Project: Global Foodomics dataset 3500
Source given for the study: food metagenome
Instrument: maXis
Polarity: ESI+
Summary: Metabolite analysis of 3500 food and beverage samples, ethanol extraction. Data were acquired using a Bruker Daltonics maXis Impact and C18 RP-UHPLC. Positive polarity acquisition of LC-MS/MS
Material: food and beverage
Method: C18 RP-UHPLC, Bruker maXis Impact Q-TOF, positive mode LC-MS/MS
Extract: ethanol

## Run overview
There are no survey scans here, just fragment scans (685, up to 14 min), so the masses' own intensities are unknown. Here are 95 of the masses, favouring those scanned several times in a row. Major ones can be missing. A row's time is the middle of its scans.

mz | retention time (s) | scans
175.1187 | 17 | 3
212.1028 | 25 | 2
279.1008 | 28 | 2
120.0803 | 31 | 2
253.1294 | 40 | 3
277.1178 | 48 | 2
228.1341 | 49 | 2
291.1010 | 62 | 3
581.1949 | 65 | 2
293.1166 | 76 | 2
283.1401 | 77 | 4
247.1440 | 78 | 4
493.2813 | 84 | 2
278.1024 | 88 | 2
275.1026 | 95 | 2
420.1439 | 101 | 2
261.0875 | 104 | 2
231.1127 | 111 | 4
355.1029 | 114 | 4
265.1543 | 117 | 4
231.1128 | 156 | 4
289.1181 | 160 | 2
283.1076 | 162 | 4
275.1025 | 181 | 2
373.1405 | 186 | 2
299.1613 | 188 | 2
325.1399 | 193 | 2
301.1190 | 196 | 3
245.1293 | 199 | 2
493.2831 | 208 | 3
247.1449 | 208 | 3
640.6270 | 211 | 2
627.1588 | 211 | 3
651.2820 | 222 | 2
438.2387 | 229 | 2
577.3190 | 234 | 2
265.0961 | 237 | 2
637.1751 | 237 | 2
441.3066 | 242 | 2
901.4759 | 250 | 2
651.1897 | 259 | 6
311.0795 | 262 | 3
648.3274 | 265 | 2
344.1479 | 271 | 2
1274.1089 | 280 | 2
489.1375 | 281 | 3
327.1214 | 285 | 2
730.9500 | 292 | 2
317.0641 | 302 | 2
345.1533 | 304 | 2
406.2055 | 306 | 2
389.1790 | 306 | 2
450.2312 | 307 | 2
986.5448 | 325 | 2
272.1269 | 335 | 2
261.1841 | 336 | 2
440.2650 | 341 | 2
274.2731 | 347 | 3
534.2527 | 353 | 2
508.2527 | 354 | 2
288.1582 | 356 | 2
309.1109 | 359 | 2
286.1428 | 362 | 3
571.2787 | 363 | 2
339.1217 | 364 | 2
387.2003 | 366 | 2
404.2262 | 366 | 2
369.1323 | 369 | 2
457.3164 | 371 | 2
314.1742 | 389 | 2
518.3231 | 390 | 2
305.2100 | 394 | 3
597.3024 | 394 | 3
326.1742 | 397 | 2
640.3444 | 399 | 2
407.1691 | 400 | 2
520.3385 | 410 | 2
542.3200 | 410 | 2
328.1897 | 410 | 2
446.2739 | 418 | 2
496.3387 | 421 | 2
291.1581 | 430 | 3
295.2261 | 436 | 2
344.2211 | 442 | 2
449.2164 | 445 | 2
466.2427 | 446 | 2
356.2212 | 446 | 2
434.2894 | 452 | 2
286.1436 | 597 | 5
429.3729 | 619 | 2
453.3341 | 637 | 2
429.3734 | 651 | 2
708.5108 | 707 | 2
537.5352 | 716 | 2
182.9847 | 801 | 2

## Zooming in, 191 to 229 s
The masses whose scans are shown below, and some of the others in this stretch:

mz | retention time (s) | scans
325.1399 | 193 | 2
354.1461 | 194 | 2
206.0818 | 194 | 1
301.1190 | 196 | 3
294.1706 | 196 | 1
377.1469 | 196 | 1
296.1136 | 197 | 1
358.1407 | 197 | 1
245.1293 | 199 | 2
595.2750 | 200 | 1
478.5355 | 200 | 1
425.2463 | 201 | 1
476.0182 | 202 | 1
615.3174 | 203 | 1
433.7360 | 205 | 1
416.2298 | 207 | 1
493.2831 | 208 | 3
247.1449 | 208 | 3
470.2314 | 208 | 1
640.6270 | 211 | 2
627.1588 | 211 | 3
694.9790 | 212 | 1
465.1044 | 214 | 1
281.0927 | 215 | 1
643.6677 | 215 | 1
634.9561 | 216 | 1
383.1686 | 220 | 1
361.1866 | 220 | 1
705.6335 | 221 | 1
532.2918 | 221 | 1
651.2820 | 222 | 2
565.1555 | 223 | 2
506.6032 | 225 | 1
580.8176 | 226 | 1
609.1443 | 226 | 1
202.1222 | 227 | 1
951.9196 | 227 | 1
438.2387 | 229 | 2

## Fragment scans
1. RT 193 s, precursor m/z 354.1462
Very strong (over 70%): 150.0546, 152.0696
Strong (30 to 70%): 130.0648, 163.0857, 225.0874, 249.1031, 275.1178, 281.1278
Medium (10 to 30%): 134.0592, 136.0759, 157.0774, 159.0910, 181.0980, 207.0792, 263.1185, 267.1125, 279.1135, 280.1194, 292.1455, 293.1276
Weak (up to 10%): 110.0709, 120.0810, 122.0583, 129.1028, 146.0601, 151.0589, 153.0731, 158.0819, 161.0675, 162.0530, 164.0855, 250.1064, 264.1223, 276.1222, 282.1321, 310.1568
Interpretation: Likely formula C19H19N3O4 ([M+H]+, ion C19H20N3O4+). (p = 0.86).
Possible structures for C19H19N3O4 [M+H]+ (probability): Cc1ncc(CO)c(C2NC(C(=O)O)Cc3c2[nH]c2ccccc32)c1O (0.46) | Cc1ncc(CO)c(C=NC(Cc2c[nH]c3ccccc23)C(=O)O)c1O (0.09) | O=C(O)C1=CC(=CC=NC(Cc2c[nH]c3ccccc23)C(=O)O)CCN1 (0.03) | none of these (0.42)
Peak assignments: 110.0709 C5H8N3+ | 120.0810 C8H10N+ | 122.0583 C7H8NO+ | 129.1028 C6H13N2O+ | 130.0648 C9H8N+ | 134.0592 C8H8NO+ | 136.0759 C8H10NO+ | 146.0601 C9H8NO+ | 150.0546 C8H8NO2+ | 152.0696 C8H10NO2+ | 158.0819 C7H12NO3+ loss of C12H8N2O | 159.0910 C10H11N2+ loss of C9H9NO4 | 162.0530 C9H8NO2+ loss of C10H12N2O2 | 163.0857 C9H11N2O+ loss of C10H9NO3 | 181.0980 C9H13N2O2+ loss of C10H7NO2 | 207.0792 C15H11O+ loss of C4H9N3O3 | 225.0874 C10H13N2O4+ loss of C9H7N | 249.1031 C16H13N2O+ loss of C3H7NO3 | 263.1185 C17H15N2O+ loss of C2H5NO3 | 267.1125 C16H15N2O2+ loss of C3H5NO2 | 275.1178 C18H15N2O+ loss of CH5NO3 | 279.1135 C17H15N2O2+ loss of C2H5NO2 | 281.1278 C17H17N2O2+ loss of C2H3NO2 | 292.1455 C18H18N3O+ loss of CH2O3 | 293.1276 C18H17N2O2+ loss of CH3NO2

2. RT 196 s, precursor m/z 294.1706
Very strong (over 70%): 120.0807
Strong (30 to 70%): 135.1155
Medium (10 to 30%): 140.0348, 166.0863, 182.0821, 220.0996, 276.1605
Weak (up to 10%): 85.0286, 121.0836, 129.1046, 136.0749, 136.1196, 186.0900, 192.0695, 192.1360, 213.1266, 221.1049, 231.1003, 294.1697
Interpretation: Ion formula probably C16H24NO4+. (p = 0.66).
Peak assignments: 85.0286 C4H5O2+ | 120.0807 C8H10N+ loss of C8H14O4 | 135.1155 C10H15+ loss of C6H9NO4 | 136.0749 C8H10NO+ loss of C8H14O3 | 140.0348 C6H6NO3+ loss of C10H18O | 166.0863 C9H12NO2+ loss of C7H12O2 | 182.0821 C9H12NO3+ loss of C7H12O | 192.1360 C12H18NO+ loss of C4H6O3 | 213.1266 C15H17O+ | 231.1003 C14H15O3+ | 276.1605 C16H22NO3+ loss of H2O | 294.1697 C16H24NO4+ (precursor)

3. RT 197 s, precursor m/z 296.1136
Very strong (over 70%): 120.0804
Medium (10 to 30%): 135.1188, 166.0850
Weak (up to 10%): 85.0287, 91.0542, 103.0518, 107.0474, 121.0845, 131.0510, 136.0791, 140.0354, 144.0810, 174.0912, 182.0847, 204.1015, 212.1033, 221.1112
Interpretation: Likely formula C14H17NO6 ([M+H]+, ion C14H18NO6+). (p = 0.94). Likely class: Carboxylic acids and derivatives.
Possible structures for C14H17NO6 [M+H]+ (probability): O=C(CCC(O)C(=O)O)NC(Cc1ccccc1)C(=O)O (in silico) (0.20) | 2-[[(1R)-1-carboxy-2-phenylethyl]amino]pentanedioic acid, O=C(O)CCC(NC(Cc1ccccc1)C(=O)O)C(=O)O (0.03) | none of these (0.77)
Peak assignments: 85.0287 C4H5O2+ | 91.0542 C7H7+ | 107.0474 C7H7O+ loss of C7H11NO5 | 120.0804 C8H10N+ loss of C6H8O6 | 166.0850 C9H12NO2+ loss of C5H6O4 | 204.1015 C12H14NO2+ loss of C2H4O4

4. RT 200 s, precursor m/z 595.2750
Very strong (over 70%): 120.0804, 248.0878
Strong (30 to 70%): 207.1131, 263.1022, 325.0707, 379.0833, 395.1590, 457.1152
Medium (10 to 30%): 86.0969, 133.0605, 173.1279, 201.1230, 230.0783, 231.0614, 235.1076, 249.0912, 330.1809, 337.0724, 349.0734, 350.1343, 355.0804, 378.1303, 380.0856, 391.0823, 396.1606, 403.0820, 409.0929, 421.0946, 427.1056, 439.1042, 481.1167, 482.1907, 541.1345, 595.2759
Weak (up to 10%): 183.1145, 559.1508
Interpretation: Small ions: 120.0804 C8H10N+, 86.0969 C5H12N+. Commonly read as 120.0804 (phenylalanine immonium), though other structures fit.

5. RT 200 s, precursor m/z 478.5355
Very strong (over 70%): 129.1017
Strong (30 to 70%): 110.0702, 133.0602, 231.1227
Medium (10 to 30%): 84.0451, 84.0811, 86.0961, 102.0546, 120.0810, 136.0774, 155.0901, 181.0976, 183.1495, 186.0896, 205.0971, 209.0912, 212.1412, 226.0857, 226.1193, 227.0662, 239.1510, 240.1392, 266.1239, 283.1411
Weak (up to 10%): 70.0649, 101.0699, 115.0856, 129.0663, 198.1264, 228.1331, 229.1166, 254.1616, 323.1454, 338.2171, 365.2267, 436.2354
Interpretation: Small ions: 120.0810 C8H10N+, 115.0856 C5H11N2O+, 102.0546 C4H8NO2+, 101.0699 C4H9N2O+, 86.0961 C5H12N+, 84.0811 C5H10N+, 84.0451 C4H6NO+, 70.0649 C4H8N+. Commonly read as 86.0961 (leucine or isoleucine immonium), 84.0811 (lysine or pipecolate immonium), 84.0451 (glutamate or glutamine fragment), though other structures fit.

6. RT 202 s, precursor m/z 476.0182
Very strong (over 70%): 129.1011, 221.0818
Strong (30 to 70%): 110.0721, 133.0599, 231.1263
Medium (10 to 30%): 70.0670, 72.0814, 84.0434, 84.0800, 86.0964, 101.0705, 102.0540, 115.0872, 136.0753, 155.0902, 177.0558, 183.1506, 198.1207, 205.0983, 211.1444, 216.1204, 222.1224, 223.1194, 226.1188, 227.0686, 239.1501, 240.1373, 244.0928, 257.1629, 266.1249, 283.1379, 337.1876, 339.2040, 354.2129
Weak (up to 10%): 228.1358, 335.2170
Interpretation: Small ions: 115.0872 C5H11N2O+, 102.0540 C4H8NO2+, 101.0705 C4H9N2O+, 86.0964 C5H12N+, 84.0800 C5H10N+, 72.0814 C4H10N+. Commonly read as 86.0964 (leucine or isoleucine immonium), 84.0800 (lysine or pipecolate immonium), though other structures fit.

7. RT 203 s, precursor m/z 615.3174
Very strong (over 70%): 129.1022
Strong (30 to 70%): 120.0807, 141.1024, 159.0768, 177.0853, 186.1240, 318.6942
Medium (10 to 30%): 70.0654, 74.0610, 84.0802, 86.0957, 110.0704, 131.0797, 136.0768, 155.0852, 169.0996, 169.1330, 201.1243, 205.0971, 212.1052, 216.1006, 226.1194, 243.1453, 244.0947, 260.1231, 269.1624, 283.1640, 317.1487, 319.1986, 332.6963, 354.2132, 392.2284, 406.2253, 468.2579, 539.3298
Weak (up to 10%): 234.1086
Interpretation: Small ions: 155.0852 C12H11+, 131.0797 C5H11N2O2+, 120.0807 C8H10N+, 86.0957 C5H12N+, 84.0802 C5H10N+, 74.0610 C3H8NO+, 70.0654 C4H8N+. Commonly read as 120.0807 (phenylalanine immonium), 84.0802 (lysine or pipecolate immonium), though other structures fit.

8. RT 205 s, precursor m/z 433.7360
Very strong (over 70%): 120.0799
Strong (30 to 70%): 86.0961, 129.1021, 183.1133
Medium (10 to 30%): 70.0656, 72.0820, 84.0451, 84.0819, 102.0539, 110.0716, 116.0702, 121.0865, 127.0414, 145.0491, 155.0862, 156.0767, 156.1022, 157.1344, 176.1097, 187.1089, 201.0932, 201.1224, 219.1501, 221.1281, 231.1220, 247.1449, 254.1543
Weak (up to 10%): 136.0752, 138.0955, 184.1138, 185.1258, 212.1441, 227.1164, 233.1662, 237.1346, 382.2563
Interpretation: Small ions: 157.1344 C8H17N2O+, 116.0702 C5H10NO2+, 102.0539 C4H8NO2+, 86.0961 C5H12N+, 84.0819 C5H10N+, 84.0451 C4H6NO+, 72.0820 C4H10N+, 70.0656 C4H8N+. Commonly read as 86.0961 (leucine or isoleucine immonium), 84.0819 (lysine or pipecolate immonium), 84.0451 (glutamate or glutamine fragment), though other structures fit.

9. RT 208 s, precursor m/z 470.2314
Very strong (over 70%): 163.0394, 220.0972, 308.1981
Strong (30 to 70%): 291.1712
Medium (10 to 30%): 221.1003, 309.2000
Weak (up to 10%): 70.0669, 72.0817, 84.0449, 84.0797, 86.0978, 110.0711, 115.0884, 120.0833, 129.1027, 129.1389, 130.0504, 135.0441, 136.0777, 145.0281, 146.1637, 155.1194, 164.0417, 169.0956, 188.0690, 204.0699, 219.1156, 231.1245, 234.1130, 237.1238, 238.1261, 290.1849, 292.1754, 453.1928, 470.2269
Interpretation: Level 3: C25H31N3O6 | [M+H]+ | Di-caffeoyl-spermidine or isomer | O=C(C=Cc1ccc(O)c(O)c1)NCCCCNCCCNC(=O)C=Cc1ccc(O)c(O)c1.
Peak assignments: 129.1389 C7H17N2+ | 146.1637 C7H20N3+ | 163.0394 C9H7O3+ | 220.0972 C12H14NO3+ | 234.1130 C13H16NO3+ | 470.2269 C25H32N3O6+ (precursor)

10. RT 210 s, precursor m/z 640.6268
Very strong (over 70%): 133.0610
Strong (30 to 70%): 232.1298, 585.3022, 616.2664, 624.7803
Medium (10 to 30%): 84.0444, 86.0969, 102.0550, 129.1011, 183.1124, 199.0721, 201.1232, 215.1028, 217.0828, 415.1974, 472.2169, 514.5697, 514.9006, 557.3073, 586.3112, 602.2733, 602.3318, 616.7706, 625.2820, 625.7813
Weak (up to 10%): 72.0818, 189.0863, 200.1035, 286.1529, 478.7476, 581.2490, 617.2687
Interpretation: Small ions: 102.0550 C4H8NO2+, 86.0969 C5H12N+, 84.0444 C4H6NO+, 72.0818 C4H10N+.

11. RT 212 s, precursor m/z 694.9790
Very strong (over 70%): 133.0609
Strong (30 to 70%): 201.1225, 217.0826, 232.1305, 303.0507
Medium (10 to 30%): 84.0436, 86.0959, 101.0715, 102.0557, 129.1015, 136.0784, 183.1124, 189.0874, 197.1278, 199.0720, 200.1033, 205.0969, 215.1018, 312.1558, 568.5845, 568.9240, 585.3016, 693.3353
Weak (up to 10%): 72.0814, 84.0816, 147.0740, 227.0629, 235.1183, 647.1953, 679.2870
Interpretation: Small ions: 102.0557 C4H8NO2+, 101.0715 C4H9N2O+, 86.0959 C5H12N+, 84.0816 C5H10N+, 72.0814 C4H10N+.

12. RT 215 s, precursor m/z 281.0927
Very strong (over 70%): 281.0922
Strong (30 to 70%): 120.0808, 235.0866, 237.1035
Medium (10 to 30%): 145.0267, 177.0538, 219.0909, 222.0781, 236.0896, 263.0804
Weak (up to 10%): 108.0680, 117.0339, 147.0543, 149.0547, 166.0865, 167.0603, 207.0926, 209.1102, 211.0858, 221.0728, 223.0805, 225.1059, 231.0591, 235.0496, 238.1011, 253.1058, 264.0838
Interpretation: Likely formula C16H12N2O3 ([M+H]+, ion C16H13N2O3+). (p = 0.94).
Peak assignments: 117.0339 C8H5O+ loss of C8H8N2O2 | 145.0267 C9H5O2+ loss of C7H8N2O | 147.0543 C8H7N2O+ loss of C8H6O2 | 167.0603 C11H7N2+ loss of C5H6O3 | 177.0538 C10H9O3+ loss of C6H4N2 | 207.0926 C14H11N2+ loss of C2H2O3 | 211.0858 C13H11N2O+ loss of C3H2O2 | 219.0909 C15H11N2+ loss of CH2O3 | 235.0866 C15H11N2O+ loss of CH2O2 | 237.1035 C15H13N2O+ loss of CO2 | 263.0804 C16H11N2O2+ loss of H2O | 281.0922 C16H13N2O3+ (precursor)

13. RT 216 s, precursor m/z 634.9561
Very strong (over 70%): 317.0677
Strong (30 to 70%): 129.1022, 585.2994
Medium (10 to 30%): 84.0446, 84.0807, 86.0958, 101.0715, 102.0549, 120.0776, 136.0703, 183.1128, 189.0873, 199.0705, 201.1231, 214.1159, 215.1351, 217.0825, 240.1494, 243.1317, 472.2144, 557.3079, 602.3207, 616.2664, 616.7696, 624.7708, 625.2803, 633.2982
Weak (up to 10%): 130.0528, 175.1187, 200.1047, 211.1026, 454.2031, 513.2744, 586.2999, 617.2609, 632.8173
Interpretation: Small ions: 102.0549 C4H8NO2+, 101.0715 C4H9N2O+, 86.0958 C5H12N+, 84.0807 C5H10N+, 84.0446 C4H6NO+. Commonly read as 86.0958 (leucine or isoleucine immonium), 84.0807 (lysine or pipecolate immonium), though other structures fit.

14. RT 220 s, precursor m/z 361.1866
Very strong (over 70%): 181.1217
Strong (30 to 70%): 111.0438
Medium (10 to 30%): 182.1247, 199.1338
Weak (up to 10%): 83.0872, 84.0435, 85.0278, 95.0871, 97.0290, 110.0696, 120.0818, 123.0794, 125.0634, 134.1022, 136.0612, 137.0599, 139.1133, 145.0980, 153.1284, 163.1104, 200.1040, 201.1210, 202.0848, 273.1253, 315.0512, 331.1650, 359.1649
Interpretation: Mass differences fit C6H10O5 to 199.1338, C6H12O6 to 181.1217. Formula candidates: C18H25N4O4+ 0.13.

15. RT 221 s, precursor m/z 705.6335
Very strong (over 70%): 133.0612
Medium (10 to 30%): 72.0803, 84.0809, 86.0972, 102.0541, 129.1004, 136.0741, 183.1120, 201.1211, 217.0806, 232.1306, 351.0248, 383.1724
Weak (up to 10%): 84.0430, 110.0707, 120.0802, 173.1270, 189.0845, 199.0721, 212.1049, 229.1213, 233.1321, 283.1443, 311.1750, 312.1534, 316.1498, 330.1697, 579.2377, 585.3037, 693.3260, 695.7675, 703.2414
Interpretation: Small ions: 102.0541 C4H8NO2+, 86.0972 C5H12N+, 84.0809 C5H10N+, 72.0803 C4H10N+. Commonly read as 86.0972 (leucine or isoleucine immonium), though other structures fit.

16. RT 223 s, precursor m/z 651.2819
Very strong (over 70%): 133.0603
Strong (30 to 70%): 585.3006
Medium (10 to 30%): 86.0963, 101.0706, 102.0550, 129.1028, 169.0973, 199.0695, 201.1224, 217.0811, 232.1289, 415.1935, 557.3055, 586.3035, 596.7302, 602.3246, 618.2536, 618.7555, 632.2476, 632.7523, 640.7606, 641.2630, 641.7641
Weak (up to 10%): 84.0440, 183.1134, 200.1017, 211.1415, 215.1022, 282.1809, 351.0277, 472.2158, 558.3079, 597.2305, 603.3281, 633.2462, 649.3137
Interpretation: Small ions: 129.1028 C6H13N2O+, 102.0550 C4H8NO2+, 101.0706 C4H9N2O+, 86.0963 C5H12N+, 84.0440 C4H6NO+.

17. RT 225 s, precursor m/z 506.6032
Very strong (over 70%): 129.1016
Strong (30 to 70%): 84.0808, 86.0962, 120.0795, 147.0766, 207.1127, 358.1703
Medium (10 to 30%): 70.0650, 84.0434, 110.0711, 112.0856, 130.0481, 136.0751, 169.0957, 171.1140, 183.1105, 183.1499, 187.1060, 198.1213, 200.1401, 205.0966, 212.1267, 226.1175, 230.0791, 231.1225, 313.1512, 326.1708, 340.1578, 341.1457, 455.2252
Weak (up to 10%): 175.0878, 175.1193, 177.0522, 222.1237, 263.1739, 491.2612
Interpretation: Small ions: 86.0962 C5H12N+, 84.0808 C5H10N+, 70.0650 C4H8N+. Commonly read as 86.0962 (leucine or isoleucine immonium), 84.0808 (lysine or pipecolate immonium), though other structures fit.

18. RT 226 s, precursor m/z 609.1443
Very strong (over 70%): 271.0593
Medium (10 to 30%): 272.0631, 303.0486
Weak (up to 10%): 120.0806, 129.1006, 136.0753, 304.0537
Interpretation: Ion formula C27H29O16+; adduct and structure open. (p = 0.99).
Peak assignments: 271.0593 C15H11O5+ | 303.0486 C15H11O7+

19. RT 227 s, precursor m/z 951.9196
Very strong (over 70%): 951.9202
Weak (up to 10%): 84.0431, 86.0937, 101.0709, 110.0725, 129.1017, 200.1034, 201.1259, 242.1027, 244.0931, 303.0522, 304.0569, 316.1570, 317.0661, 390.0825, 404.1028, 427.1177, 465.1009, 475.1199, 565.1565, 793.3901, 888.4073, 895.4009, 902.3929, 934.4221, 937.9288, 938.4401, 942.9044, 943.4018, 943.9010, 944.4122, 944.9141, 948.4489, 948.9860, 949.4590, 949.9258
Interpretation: Small ions: 101.0709 C4H9N2O+.

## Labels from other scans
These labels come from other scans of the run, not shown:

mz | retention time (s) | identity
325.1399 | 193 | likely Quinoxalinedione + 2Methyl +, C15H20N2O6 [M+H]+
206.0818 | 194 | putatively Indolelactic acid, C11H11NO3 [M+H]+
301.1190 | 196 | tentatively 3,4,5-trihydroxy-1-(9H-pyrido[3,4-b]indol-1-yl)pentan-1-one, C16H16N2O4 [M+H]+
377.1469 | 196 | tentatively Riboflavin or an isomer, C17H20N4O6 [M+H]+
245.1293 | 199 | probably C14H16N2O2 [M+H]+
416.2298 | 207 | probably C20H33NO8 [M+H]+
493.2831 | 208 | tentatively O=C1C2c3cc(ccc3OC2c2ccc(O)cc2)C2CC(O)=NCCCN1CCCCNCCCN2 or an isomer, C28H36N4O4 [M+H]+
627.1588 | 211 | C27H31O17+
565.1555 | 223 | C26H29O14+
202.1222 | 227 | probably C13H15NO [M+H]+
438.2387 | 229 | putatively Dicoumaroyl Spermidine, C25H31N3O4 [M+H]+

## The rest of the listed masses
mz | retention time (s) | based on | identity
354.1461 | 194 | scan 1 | probably C19H19N3O4 [M+H]+
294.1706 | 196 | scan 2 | tentatively C16H24NO4+
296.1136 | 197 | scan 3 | probably C14H17NO6 [M+H]+
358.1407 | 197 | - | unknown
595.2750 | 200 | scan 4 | unknown
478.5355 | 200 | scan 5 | unknown
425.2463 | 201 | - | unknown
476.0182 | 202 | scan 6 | unknown
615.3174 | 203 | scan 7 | unknown
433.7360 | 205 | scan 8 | unknown
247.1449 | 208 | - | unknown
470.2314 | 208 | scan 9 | tentatively Di-caffeoyl-spermidine or an isomer, C25H31N3O6 [M+H]+
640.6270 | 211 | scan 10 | unknown
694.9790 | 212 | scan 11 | unknown
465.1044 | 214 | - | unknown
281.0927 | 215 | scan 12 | probably C16H12N2O3 [M+H]+
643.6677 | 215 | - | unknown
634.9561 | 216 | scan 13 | unknown
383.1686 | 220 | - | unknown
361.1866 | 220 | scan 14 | unknown
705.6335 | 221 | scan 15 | unknown
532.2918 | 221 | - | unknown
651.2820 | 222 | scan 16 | unknown
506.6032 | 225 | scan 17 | unknown
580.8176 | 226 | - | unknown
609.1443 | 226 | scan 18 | C27H29O16+
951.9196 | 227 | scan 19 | unknown